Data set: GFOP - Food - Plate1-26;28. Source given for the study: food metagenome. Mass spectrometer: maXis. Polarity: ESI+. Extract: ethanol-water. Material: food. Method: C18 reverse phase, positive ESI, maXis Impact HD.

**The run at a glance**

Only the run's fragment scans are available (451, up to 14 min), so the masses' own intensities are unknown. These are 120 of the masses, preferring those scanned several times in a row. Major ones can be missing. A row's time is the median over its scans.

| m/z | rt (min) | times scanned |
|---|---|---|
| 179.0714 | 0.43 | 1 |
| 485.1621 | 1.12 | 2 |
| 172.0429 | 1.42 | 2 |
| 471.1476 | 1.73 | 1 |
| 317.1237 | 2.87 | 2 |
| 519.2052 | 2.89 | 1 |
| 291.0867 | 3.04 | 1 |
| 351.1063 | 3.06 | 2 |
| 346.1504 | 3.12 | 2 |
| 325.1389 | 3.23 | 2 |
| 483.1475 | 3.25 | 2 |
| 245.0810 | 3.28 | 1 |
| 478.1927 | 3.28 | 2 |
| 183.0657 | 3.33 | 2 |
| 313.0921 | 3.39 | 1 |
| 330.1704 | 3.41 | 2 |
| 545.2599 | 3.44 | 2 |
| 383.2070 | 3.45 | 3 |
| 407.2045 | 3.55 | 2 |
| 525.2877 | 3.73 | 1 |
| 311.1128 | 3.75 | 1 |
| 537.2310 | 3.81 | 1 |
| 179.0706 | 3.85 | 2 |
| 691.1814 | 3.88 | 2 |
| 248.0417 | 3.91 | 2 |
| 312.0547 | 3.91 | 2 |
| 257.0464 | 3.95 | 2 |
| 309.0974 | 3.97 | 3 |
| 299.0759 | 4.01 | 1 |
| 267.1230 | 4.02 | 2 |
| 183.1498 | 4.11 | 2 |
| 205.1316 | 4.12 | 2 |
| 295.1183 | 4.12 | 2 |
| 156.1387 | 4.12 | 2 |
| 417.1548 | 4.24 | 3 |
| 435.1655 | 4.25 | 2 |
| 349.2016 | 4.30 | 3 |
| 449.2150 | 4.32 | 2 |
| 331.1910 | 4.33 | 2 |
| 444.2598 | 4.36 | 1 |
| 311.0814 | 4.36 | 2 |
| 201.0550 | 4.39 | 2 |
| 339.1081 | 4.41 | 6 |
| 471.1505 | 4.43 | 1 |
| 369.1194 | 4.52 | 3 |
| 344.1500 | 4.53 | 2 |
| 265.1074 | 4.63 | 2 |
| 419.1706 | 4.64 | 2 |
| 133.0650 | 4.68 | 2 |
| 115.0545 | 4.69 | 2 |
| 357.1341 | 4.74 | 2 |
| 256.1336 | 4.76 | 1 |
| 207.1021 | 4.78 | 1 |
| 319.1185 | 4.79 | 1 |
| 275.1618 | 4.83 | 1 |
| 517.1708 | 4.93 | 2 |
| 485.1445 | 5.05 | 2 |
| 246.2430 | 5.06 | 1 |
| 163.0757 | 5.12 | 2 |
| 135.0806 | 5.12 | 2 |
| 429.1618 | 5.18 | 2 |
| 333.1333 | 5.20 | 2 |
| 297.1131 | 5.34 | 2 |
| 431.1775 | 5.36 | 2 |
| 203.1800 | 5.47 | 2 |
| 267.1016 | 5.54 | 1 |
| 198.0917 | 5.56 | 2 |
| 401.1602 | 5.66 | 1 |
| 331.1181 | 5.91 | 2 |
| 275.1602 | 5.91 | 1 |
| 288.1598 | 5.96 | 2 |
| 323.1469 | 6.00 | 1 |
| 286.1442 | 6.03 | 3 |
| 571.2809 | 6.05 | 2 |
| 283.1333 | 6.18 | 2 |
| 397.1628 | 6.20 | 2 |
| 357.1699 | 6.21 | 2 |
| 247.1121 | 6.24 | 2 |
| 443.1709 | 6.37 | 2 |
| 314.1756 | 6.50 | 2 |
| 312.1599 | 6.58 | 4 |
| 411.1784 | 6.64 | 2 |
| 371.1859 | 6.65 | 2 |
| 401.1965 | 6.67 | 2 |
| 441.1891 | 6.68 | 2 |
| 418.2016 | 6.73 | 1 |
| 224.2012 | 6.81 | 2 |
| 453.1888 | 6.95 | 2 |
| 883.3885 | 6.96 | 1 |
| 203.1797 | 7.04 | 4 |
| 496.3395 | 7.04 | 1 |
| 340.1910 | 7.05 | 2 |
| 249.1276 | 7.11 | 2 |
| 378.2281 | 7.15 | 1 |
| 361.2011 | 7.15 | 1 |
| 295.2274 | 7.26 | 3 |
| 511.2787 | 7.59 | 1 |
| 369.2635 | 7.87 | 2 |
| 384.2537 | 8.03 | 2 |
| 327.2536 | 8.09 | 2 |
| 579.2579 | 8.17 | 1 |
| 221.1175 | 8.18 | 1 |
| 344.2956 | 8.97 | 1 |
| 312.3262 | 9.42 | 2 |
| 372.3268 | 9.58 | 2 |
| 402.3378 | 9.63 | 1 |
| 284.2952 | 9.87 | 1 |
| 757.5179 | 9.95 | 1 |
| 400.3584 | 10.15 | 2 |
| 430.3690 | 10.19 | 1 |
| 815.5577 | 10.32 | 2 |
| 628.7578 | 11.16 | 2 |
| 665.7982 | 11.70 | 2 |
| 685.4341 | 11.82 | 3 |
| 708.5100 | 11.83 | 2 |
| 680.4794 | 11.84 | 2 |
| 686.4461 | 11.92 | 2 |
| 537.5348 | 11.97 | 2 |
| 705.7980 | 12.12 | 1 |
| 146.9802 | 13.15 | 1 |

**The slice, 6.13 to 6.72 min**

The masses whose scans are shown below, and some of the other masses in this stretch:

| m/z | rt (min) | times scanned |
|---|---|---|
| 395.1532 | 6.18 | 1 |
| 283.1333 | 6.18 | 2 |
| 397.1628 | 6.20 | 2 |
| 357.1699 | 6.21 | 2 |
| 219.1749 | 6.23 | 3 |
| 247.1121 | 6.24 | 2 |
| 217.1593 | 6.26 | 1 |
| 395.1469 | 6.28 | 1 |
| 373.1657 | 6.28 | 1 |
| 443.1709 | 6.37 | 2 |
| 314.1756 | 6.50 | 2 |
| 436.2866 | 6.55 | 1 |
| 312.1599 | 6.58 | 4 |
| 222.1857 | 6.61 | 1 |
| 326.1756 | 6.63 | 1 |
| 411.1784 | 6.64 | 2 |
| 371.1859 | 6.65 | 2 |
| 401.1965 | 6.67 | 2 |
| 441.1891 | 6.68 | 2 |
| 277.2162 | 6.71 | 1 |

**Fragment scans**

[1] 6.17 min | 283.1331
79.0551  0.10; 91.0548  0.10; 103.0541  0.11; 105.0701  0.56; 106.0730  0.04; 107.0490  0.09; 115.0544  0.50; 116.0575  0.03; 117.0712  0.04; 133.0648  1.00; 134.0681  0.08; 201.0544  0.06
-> Composition C18H19O3+; not identified further.
Fragment ions:
- 79.0551 = C6H7+
- 91.0548 = C7H7+ loss of C11H12O3
- 103.0541 = C8H7+ loss of C10H12O3
- 105.0701 = C8H9+ loss of C10H10O3
- 107.0490 = C7H7O+ loss of C11H12O2
- 115.0544 = C9H7+ loss of C9H12O3
- 133.0648 = C9H9O+ loss of C9H10O2
- 201.0544 = C12H9O3+ loss of C6H10

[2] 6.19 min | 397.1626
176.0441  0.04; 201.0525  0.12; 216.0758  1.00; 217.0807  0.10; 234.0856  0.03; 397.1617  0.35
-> Neutral formula C21H26O6 ([M+Na]+); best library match 4-[2-(2,6-dimethoxy-4-prop-2-enylphenoxy)-1-hydroxypropyl]-2-methoxyphenol, SMILES O(c1c(OC)cc(CC=C)cc1OC)C(C)C(O)c1ccc(O)c(OC)c1. A positional isomer or stereoisomer could give the same spectrum. Compound class: Lignans, neolignans and related compounds.
Fragment ions:
- 201.0525 = C10H10NaO3+ loss of C11H16O3
- 216.0758 = C11H13NaO3+•
- 397.1617 = precursor

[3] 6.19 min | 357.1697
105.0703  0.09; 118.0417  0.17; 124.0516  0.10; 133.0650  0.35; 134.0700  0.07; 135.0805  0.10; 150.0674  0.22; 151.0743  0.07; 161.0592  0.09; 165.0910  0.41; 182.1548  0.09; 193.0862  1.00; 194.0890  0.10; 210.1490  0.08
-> 4-[2-(2,6-dimethoxy-4-prop-2-enylphenoxy)-1-hydroxypropyl]-2-methoxyphenol, C21H26O6, [M+H-H2O]+, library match (level 2). SMILES C=CCc1cc(OC)c(OC(C)C(O)c2ccc(O)c(OC)c2)c(OC)c1 Regioisomers cannot be ruled out by MS2. Class: Lignans, neolignans and related compounds.
Fragment ions:
- 105.0703 = C8H9+
- 118.0417 = C8H6O+•
- 133.0650 = C9H9O+
- 135.0805 = C9H11O+
- 150.0674 = C9H10O2+•
- 161.0592 = C10H9O2+ loss of C11H16O3
- 165.0910 = C10H13O2+ loss of C11H12O3
- 193.0862 = C11H13O3+ from *Oc1c(OC)cc(CC=C)cc1OC

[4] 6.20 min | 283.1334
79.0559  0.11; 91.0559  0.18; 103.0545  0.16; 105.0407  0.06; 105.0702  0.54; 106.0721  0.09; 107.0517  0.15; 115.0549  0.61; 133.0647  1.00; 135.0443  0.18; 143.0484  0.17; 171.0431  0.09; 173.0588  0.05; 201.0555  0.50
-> Composition C18H19O3+; not identified further.
Possible structures for C18H18O3 [M+H]+ (probability):
- (2-ethylbenzoyl) 2-ethylbenzoate, CCc1ccccc1C(=O)OC(=O)c1ccccc1CC 28%
- something else 72%
Fragment ions:
- 103.0545 = C8H7+ loss of C10H12O3
- 105.0702 = C8H9+ loss of C10H10O3
- 115.0549 = C9H7+ loss of C9H12O3
- 133.0647 = C9H9O+ loss of C9H10O2
- 135.0443 = C8H7O2+ loss of C10H12O
- 143.0484 = C10H7O+ loss of C8H12O2
- 201.0555 = C12H9O3+ loss of C6H10

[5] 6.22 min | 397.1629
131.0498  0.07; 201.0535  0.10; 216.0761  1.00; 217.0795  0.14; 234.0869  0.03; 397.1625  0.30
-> Putatively 4-[2-(2,6-dimethoxy-4-prop-2-enylphenoxy)-1-hydroxypropyl]-2-methoxyphenol (C21H26O6, [M+Na]+): C=CCc1cc(OC)c(OC(C)C(O)c2ccc(O)c(OC)c2)c(OC)c1. Compound class: Lignans, neolignans and related compounds.
Fragment ions:
- 201.0535 = C10H10NaO3+ loss of C11H16O3
- 216.0761 = C11H13NaO3+•
- 397.1625 = precursor

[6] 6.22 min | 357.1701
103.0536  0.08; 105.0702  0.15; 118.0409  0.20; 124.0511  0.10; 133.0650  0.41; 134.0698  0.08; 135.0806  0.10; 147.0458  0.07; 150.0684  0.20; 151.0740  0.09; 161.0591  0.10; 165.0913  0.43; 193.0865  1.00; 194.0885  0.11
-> Neutral formula C21H26O6 ([M+H-H2O]+); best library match 4-[2-(2,6-dimethoxy-4-prop-2-enylphenoxy)-1-hydroxypropyl]-2-methoxyphenol, SMILES C=CCc1cc(OC)c(OC(C)C(O)c2ccc(O)c(OC)c2)c(OC)c1. Class: Lignans, neolignans and related compounds.
Fragment ions:
- 103.0536 = C8H7+
- 105.0702 = C8H9+
- 118.0409 = C8H6O+•
- 124.0511 = C7H8O2+•
- 133.0650 = C9H9O+
- 135.0806 = C9H11O+
- 150.0684 = C9H10O2+•
- 161.0591 = C10H9O2+ loss of C11H16O3
- 165.0913 = C10H13O2+ loss of C11H12O3
- 193.0865 = C11H13O3+ from *Oc1c(OC)cc(CC=C)cc1OC

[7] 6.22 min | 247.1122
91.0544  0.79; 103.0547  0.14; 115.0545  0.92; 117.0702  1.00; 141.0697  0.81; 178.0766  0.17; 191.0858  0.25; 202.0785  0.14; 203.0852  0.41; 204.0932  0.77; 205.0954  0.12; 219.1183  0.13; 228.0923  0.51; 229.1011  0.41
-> Composition C18H15O+; not identified further.
Fragment ions:
- 91.0544 = C7H7+ loss of C11H8O
- 103.0547 = C8H7+ loss of C10H8O
- 115.0545 = C9H7+ loss of C9H8O
- 117.0702 = C9H9+ loss of C9H6O
- 141.0697 = C11H9+ loss of C7H6O
- 191.0858 = C15H11+ loss of C3H4O
- 202.0785 = C16H10+•
- 203.0852 = C16H11+ loss of C2H4O
- 204.0932 = C16H12+•
- 229.1011 = C18H13+ loss of H2O

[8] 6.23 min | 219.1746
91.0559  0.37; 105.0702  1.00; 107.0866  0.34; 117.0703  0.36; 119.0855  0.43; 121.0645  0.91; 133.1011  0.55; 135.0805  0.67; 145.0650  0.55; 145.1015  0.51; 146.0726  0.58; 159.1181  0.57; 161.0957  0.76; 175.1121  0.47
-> Composition C15H23O+; not identified further.
Fragment ions:
- 105.0702 = C8H9+ loss of C7H14O
- 107.0866 = C8H11+ loss of C7H12O
- 117.0703 = C9H9+ loss of C6H14O
- 119.0855 = C9H11+ loss of C6H12O
- 121.0645 = C8H9O+ loss of C7H14
- 133.1011 = C10H13+ loss of C5H10O
- 135.0805 = C9H11O+ loss of C6H12
- 145.1015 = C11H13+ loss of C4H10O
- 159.1181 = C12H15+ loss of C3H8O
- 161.0957 = C11H13O+ loss of C4H10
- 175.1121 = C12H15O+ loss of C3H8

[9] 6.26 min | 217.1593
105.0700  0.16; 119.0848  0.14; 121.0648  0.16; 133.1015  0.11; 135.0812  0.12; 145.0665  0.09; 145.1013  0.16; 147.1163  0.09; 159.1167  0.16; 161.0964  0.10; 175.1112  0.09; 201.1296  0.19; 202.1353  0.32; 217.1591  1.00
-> Composition C15H21O+; not identified further.
Possible structures for C15H20O [M+H]+ (probability):
- Atractylon, C=C1CCCC2(C)Cc3occ(C)c3CC12 15%
- something else 85%
Fragment ions:
- 105.0700 = C8H9+ loss of C7H12O
- 119.0848 = C9H11+ loss of C6H10O
- 121.0648 = C8H9O+ loss of C7H12
- 133.1015 = C10H13+ loss of C5H8O
- 135.0812 = C9H11O+ loss of C6H10
- 145.1013 = C11H13+ loss of C4H8O
- 147.1163 = C11H15+ loss of C4H6O
- 159.1167 = C12H15+ loss of C3H6O
- 161.0964 = C11H13O+ loss of C4H8
- 175.1112 = C12H15O+ loss of C3H6
- 202.1353 = C14H18O+•
- 217.1591 = precursor

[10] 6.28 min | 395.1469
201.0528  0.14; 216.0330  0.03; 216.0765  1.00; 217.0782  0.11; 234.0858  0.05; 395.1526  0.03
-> [M+Na]+ of C21H24O6; a weak lead is C=CCc1cc(OC)c(OC(C)C(O)c2ccc3c(c2)OCO3)c(OC)c1 or something close to it.
Possible structures for C21H24O6 [M+Na]+ (probability):
- C=CCc1cc(OC)c(OC(C)C(O)c2ccc3c(c2)OCO3)c(OC)c1 35%
- something else 65%
Fragment ions:
- 201.0528 = C10H10NaO3+ loss of C11H14O3
- 216.0765 = C11H13NaO3+•

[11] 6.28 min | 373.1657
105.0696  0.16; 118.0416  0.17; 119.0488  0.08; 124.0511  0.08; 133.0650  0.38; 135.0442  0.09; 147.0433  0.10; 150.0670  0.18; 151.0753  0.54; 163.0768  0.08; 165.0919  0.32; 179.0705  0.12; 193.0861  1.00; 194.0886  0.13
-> Appears at about the same time as scan 10, and together they fit one molecule, C21H24O6, as [M+Na]+ there and [M+H]+ here. So this ion is probably C21H25O6+.
Fragment ions:
- 105.0696 = C8H9+
- 118.0416 = C8H6O+•
- 119.0488 = C8H7O+
- 133.0650 = C9H9O+
- 135.0442 = C8H7O2+
- 150.0670 = C9H10O2+•
- 151.0753 = C9H11O2+
- 165.0919 = C10H13O2+
- 179.0705 = C10H11O3+ loss of C11H14O3
- 193.0861 = C11H13O3+ loss of C10H12O3

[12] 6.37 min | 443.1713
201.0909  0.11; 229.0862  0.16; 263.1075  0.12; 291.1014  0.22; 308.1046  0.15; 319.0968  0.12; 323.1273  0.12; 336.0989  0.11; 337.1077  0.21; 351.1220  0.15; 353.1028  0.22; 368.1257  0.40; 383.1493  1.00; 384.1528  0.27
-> Ion C24H27O8+, likely [M+H]+ of C24H26O8; structure open.
Fragment ions:
- 201.0909 = C13H13O2+
- 229.0862 = C14H13O3+
- 263.1075 = C18H15O2+ loss of C6H12O6
- 291.1014 = C19H15O3+ loss of C5H12O5
- 308.1046 = C19H16O4+•
- 323.1273 = C20H19O4+ loss of C4H8O4
- 336.0989 = C20H16O5+•
- 337.1077 = C20H17O5+ loss of C4H10O3
- 353.1028 = C20H17O6+ loss of C4H10O2
- 368.1257 = C21H20O6+•
- 383.1493 = C22H23O6+ loss of C2H4O2

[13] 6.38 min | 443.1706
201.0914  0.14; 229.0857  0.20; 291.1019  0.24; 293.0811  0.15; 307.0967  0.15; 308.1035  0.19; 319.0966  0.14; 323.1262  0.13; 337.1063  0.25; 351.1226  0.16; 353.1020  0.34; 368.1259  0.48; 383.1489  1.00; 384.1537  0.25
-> Ion C24H27O8+, likely [M+H]+ of C24H26O8; structure open.
Fragment ions:
- 201.0914 = C13H13O2+
- 229.0857 = C14H13O3+
- 291.1019 = C19H15O3+ loss of C5H12O5
- 293.0811 = C18H13O4+ loss of C6H14O4
- 307.0967 = C19H15O4+ loss of C5H12O4
- 351.1226 = C21H19O5+ loss of C3H8O3
- 353.1020 = C20H17O6+ loss of C4H10O2
- 368.1259 = C21H20O6+•
- 383.1489 = C22H23O6+ loss of C2H4O2

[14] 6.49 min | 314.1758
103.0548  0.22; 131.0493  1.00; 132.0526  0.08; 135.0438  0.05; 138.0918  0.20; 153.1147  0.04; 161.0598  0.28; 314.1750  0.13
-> Composition C19H24NO3+; not identified further. Class: Benzodioxoles.
Fragment ions:
- 103.0548 = C8H7+
- 131.0493 = C9H7O+ loss of C10H17NO2
- 135.0438 = C8H7O2+ loss of C11H17NO
- 138.0918 = C8H12NO+ loss of C11H12O2
- 161.0598 = C10H9O2+ loss of C9H15NO
- 314.1750 = precursor

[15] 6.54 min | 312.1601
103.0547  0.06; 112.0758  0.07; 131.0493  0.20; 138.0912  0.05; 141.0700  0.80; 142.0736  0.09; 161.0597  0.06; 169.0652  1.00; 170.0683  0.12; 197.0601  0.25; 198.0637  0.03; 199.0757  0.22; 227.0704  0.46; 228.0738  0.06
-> Composition C19H22NO3+; not identified further. Class: Benzodioxoles.
Fragment ions:
- 103.0547 = C8H7+
- 112.0758 = C6H10NO+
- 131.0493 = C9H7O+ loss of C10H15NO2
- 138.0912 = C8H12NO+ loss of C11H10O2
- 141.0700 = C11H9+ loss of C8H13NO3
- 161.0597 = C10H9O2+ loss of C9H13NO
- 169.0652 = C12H9O+ loss of C7H13NO2
- 197.0601 = C13H9O2+ loss of C6H13NO
- 199.0757 = C13H11O2+ loss of C6H11NO
- 227.0704 = C14H11O3+ loss of C5H11N

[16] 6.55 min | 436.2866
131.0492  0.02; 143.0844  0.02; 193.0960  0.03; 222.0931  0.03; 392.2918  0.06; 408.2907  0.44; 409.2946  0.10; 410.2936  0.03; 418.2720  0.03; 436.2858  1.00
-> Precursor loses CO to 408.2907. Ranked ion formulas (unconfirmed): C28H38NO3+ 0.28.

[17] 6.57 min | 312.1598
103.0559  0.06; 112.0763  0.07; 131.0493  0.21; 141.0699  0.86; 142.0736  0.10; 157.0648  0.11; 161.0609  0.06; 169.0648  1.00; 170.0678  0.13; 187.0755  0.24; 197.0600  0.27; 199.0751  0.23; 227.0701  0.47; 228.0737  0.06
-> Composition C19H22NO3+; not identified further. Class: Benzodioxoles.
Fragment ions:
- 112.0763 = C6H10NO+
- 131.0493 = C9H7O+ loss of C10H15NO2
- 141.0699 = C11H9+ loss of C8H13NO3
- 157.0648 = C11H9O+ loss of C8H13NO2
- 161.0609 = C10H9O2+ loss of C9H13NO
- 169.0648 = C12H9O+ loss of C7H13NO2
- 187.0755 = C12H11O2+ loss of C7H11NO
- 197.0600 = C13H9O2+ loss of C6H13NO
- 199.0751 = C13H11O2+ loss of C6H11NO
- 227.0701 = C14H11O3+ loss of C5H11N

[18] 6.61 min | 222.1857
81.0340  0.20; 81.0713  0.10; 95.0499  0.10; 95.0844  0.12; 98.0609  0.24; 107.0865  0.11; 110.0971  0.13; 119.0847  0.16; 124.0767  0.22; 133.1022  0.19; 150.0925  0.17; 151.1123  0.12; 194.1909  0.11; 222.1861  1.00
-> Likely the lipid FA 10:2 amide of pyrrolidine (C14H23NO, [M+H]+).
Fragment ions:
- 81.0340 = C5H5O+ loss of C9H19N
- 95.0499 = C6H7O+ loss of C8H17N
- 98.0609 = C5H8NO+ loss of C9H16
- 107.0865 = C8H11+ loss of C6H13NO
- 110.0971 = C7H12N+ loss of C7H12O
- 124.0767 = C7H10NO+ loss of C7H14
- 133.1022 = C10H13+ loss of C4H11NO
- 150.0925 = C9H12NO+ loss of C5H12
- 151.1123 = C10H15O+ loss of C4H9N
- 194.1909 = C13H24N+ loss of CO
- 222.1861 = precursor

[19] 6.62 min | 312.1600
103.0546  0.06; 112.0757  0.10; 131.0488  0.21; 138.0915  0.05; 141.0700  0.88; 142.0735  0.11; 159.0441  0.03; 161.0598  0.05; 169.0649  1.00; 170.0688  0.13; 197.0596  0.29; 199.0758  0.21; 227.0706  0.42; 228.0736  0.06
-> Likely Piperettine, O=C(C=CC=CC=Cc1ccc2c(c1)OCO2)N1CCCCC1 (C19H21NO3, [M+H]+). Class: Benzodioxoles.
Possible structures for C19H21NO3 [M+H]+ (probability):
- Piperettine, O=C(C=CC=CC=Cc1ccc2c(c1)OCO2)N1CCCCC1 71%
- something else 29%
Fragment ions:
- 103.0546 = C8H7+
- 112.0757 = C6H10NO+ from *C(=O)N1CCCCC1
- 131.0488 = C9H7O+ loss of C10H15NO2
- 138.0915 = C8H12NO+ from *C=CC(=O)N1CCCCC1
- 141.0700 = C11H9+ loss of C8H13NO3
- 161.0598 = C10H9O2+ loss of C9H13NO
- 169.0649 = C12H9O+ loss of C7H13NO2
- 197.0596 = C13H9O2+ loss of C6H13NO
- 199.0758 = C13H11O2+ from *C=CC=CC=Cc1ccc2c(c1)OCO2
- 227.0706 = C14H11O3+ from *C(=O)C=CC=CC=Cc1ccc2c(c1)OCO2

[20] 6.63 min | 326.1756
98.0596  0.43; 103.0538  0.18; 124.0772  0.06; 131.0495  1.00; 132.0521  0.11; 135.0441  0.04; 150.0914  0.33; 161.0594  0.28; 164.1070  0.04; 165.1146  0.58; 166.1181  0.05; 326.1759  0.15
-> Likely O=C(C=CC=CCCC=Cc1ccc2c(c1)OCO2)N1CCCC1 (C20H23NO3, [M+H]+). Class: Benzodioxoles.
Possible structures for C20H23NO3 [M+H]+ (probability):
- O=C(C=CC=CCCC=Cc1ccc2c(c1)OCO2)N1CCCC1 70%
- something else 30%
Fragment ions:
- 98.0596 = C5H8NO+ from *C(=O)N1CCCC1
- 103.0538 = C8H7+
- 131.0495 = C9H7O+ loss of C11H17NO2
- 150.0914 = C9H12NO+ from *C=CC=CC(=O)N1CCCC1
- 161.0594 = C10H9O2+ from *CC=Cc1ccc2c(c1)OCO2
- 164.1070 = C10H14NO+ from *CC=CC=CC(=O)N1CCCC1
- 165.1146 = C10H15NO+•
- 326.1759 = precursor

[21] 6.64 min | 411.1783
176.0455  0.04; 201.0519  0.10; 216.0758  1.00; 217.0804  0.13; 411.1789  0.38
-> Ion C22H28NaO6+, likely [M+Na]+ of C22H28O6; structure open.
Fragment ions:
- 201.0519 = C10H10NaO3+
- 216.0758 = C11H13NaO3+•
- 411.1789 = precursor

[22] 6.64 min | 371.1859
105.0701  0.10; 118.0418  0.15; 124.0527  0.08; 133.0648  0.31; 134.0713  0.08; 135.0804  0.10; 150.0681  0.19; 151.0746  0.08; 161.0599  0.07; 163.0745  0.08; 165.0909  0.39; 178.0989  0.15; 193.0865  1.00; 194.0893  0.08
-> Tentatively C=CCc1cc(OC)c(OC(C)C(O)c2ccc(OC)c(OC)c2)c(OC)c1 (C22H28O6, [M+H-H2O]+).
Possible structures for C22H28O6 [M+H-H2O]+ (probability):
- C=CCc1cc(OC)c(OC(C)C(O)c2ccc(OC)c(OC)c2)c(OC)c1 56%
- C=CCc1cc(OC)c(OC(C)C(OC)c2ccc(O)c(OC)c2)c(OC)c1 11%
- something else 33%
Fragment ions:
- 105.0701 = C8H9+
- 118.0418 = C8H6O+•
- 133.0648 = C9H9O+
- 135.0804 = C9H11O+
- 150.0681 = C9H10O2+•
- 161.0599 = C10H9O2+
- 165.0909 = C10H13O2+
- 178.0989 = C11H14O2+•
- 193.0865 = C11H13O3+ loss of C11H14O2

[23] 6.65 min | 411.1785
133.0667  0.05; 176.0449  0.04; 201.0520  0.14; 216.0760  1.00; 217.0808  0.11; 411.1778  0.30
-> Ion C22H28NaO6+, likely [M+Na]+ of C22H28O6; structure open.
Fragment ions:
- 201.0520 = C10H10NaO3+
- 216.0760 = C11H13NaO3+•
- 411.1778 = precursor

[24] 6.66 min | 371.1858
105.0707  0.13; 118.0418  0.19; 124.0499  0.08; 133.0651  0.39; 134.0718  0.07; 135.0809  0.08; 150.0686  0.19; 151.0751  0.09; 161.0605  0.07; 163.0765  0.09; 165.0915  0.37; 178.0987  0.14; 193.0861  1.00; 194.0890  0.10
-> Tentatively C=CCc1cc(OC)c(OC(C)C(O)c2ccc(OC)c(OC)c2)c(OC)c1 (C22H28O6, [M+H-H2O]+).
Possible structures for C22H28O6 [M+H-H2O]+ (probability):
- C=CCc1cc(OC)c(OC(C)C(O)c2ccc(OC)c(OC)c2)c(OC)c1 56%
- C=CCc1cc(OC)c(OC(C)C(OC)c2ccc(O)c(OC)c2)c(OC)c1 11%
- something else 33%
Fragment ions:
- 105.0707 = C8H9+
- 118.0418 = C8H6O+•
- 133.0651 = C9H9O+
- 135.0809 = C9H11O+
- 150.0686 = C9H10O2+•
- 151.0751 = C9H11O2+
- 161.0605 = C10H9O2+
- 163.0765 = C10H11O2+
- 165.0915 = C10H13O2+
- 178.0987 = C11H14O2+•
- 193.0861 = C11H13O3+ loss of C11H14O2

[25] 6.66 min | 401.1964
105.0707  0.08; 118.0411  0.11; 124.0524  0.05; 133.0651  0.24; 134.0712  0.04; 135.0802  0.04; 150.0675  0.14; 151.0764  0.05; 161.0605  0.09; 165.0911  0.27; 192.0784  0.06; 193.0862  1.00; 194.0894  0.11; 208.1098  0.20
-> Neutral formula C23H30O7 ([M+H-H2O]+); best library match 2-(4-Allyl-2,6-dimethoxyphenoxy)-1-(3,4,5-trimethoxyphenyl)-1-propanol, SMILES C=CCc1cc(OC)c(OC(C)C(O)c2cc(OC)c(OC)c(OC)c2)c(OC)c1. Isomers are not excluded. Compound class: Lignans, neolignans and related compounds.
Fragment ions:
- 105.0707 = C8H9+
- 118.0411 = C8H6O+•
- 133.0651 = C9H9O+
- 135.0802 = C9H11O+
- 150.0675 = C9H10O2+•
- 151.0764 = C9H11O2+
- 161.0605 = C10H9O2+
- 165.0911 = C10H13O2+
- 193.0862 = C11H13O3+ from *Oc1c(OC)cc(CC=C)cc1OC
- 208.1098 = C12H16O3+•

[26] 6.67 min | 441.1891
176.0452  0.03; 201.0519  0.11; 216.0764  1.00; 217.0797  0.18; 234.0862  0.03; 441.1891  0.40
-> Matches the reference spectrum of 2-(4-Allyl-2,6-dimethoxyphenoxy)-1-(3,4,5-trimethoxyphenyl)-1-propanol. Formula C23H30O7, ion [M+Na]+, structure C=CCc1cc(OC)c(OC(C)C(O)c2cc(OC)c(OC)c(OC)c2)c(OC)c1. Stereochemistry is not determined. Belongs to Lignans, neolignans and related compounds.
Fragment ions:
- 201.0519 = C10H10NaO3+
- 216.0764 = C11H13NaO3+•
- 441.1891 = precursor

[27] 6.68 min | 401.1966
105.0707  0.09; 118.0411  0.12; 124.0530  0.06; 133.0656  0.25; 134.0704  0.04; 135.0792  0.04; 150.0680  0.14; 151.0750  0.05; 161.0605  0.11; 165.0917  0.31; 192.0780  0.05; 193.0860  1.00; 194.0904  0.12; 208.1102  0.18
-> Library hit: 2-(4-Allyl-2,6-dimethoxyphenoxy)-1-(3,4,5-trimethoxyphenyl)-1-propanol; C23H30O7; [M+H-H2O]+; C=CCc1cc(OC)c(OC(C)C(O)c2cc(OC)c(OC)c(OC)c2)c(OC)c1. Regioisomers cannot be ruled out by MS2. Class: Lignans, neolignans and related compounds.
Fragment ions:
- 105.0707 = C8H9+
- 118.0411 = C8H6O+•
- 133.0656 = C9H9O+
- 150.0680 = C9H10O2+•
- 151.0750 = C9H11O2+
- 161.0605 = C10H9O2+
- 165.0917 = C10H13O2+
- 193.0860 = C11H13O3+ from *Oc1c(OC)cc(CC=C)cc1OC
- 208.1102 = C12H16O3+•

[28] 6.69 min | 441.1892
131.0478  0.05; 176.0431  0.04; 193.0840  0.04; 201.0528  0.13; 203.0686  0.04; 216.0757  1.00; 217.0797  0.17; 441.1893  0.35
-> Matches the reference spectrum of 2-(4-Allyl-2,6-dimethoxyphenoxy)-1-(3,4,5-trimethoxyphenyl)-1-propanol. Formula C23H30O7, ion [M+Na]+, structure C=CCc1cc(OC)c(OC(C)C(O)c2cc(OC)c(OC)c(OC)c2)c(OC)c1. Stereochemistry is not determined. Belongs to Lignans, neolignans and related compounds.
Fragment ions:
- 201.0528 = C10H10NaO3+
- 203.0686 = C10H12NaO3+
- 216.0757 = C11H13NaO3+•
- 441.1893 = precursor

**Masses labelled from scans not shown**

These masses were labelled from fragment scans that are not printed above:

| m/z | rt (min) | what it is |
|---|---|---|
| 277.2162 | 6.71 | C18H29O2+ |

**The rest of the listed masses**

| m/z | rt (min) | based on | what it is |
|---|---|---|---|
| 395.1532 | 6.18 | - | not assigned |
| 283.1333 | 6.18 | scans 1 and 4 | C18H19O3+ |
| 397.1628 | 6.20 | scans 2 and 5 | putatively 4-[2-(2,6-dimethoxy-4-prop-2-enylphenoxy)-1-hydroxypropyl]-2-methoxyphenol, C21H26O6 [M+Na]+ |
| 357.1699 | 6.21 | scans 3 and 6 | putatively 4-[2-(2,6-dimethoxy-4-prop-2-enylphenoxy)-1-hydroxypropyl]-2-methoxyphenol, C21H26O6 [M+H-H2O]+ |
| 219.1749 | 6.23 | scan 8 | C15H23O+ |
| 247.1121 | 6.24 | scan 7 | C18H15O+ |
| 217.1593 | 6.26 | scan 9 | C15H21O+ |
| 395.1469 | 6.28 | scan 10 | tentatively C=CCc1cc(OC)c(OC(C)C(O)c2ccc3c(c2)OCO3)c(OC)c1 or an isomer, C21H24O6 [M+Na]+ |
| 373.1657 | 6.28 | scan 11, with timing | probably [M+H]+ of the molecule that gives 395.1469 (C21H24O6) |
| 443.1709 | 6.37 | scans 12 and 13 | probably C24H26O8 [M+H]+ |
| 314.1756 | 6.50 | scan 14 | C19H24NO3+ |
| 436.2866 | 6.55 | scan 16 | not assigned |
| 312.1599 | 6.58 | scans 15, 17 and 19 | likely Piperettine, C19H21NO3 [M+H]+ |
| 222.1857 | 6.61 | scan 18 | likely FA 10:2 amide of pyrrolidine, C14H23NO [M+H]+ |
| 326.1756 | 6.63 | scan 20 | likely O=C(C=CC=CCCC=Cc1ccc2c(c1)OCO2)N1CCCC1, C20H23NO3 [M+H]+ |
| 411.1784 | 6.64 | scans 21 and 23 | probably C22H28O6 [M+Na]+ |
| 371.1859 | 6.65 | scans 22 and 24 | tentatively C=CCc1cc(OC)c(OC(C)C(O)c2ccc(OC)c(OC)c2)c(OC)c1, C22H28O6 [M+H-H2O]+ |
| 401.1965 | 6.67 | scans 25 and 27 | putatively 2-(4-Allyl-2,6-dimethoxyphenoxy)-1-(3,4,5-trimethoxyphenyl)-1-propanol, C23H30O7 [M+H-H2O]+ |
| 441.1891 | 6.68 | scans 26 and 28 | putatively 2-(4-Allyl-2,6-dimethoxyphenoxy)-1-(3,4,5-trimethoxyphenyl)-1-propanol, C23H30O7 [M+Na]+ |

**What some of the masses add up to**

- At 6.28 min, 2 masses probably come from one molecule, tentatively C=CCc1cc(OC)c(OC(C)C(O)c2ccc3c(c2)OCO3)c(OC)c1 or an isomer (C21H24O6): 395.1469 [M+Na]+ and 373.1657 [M+H]+.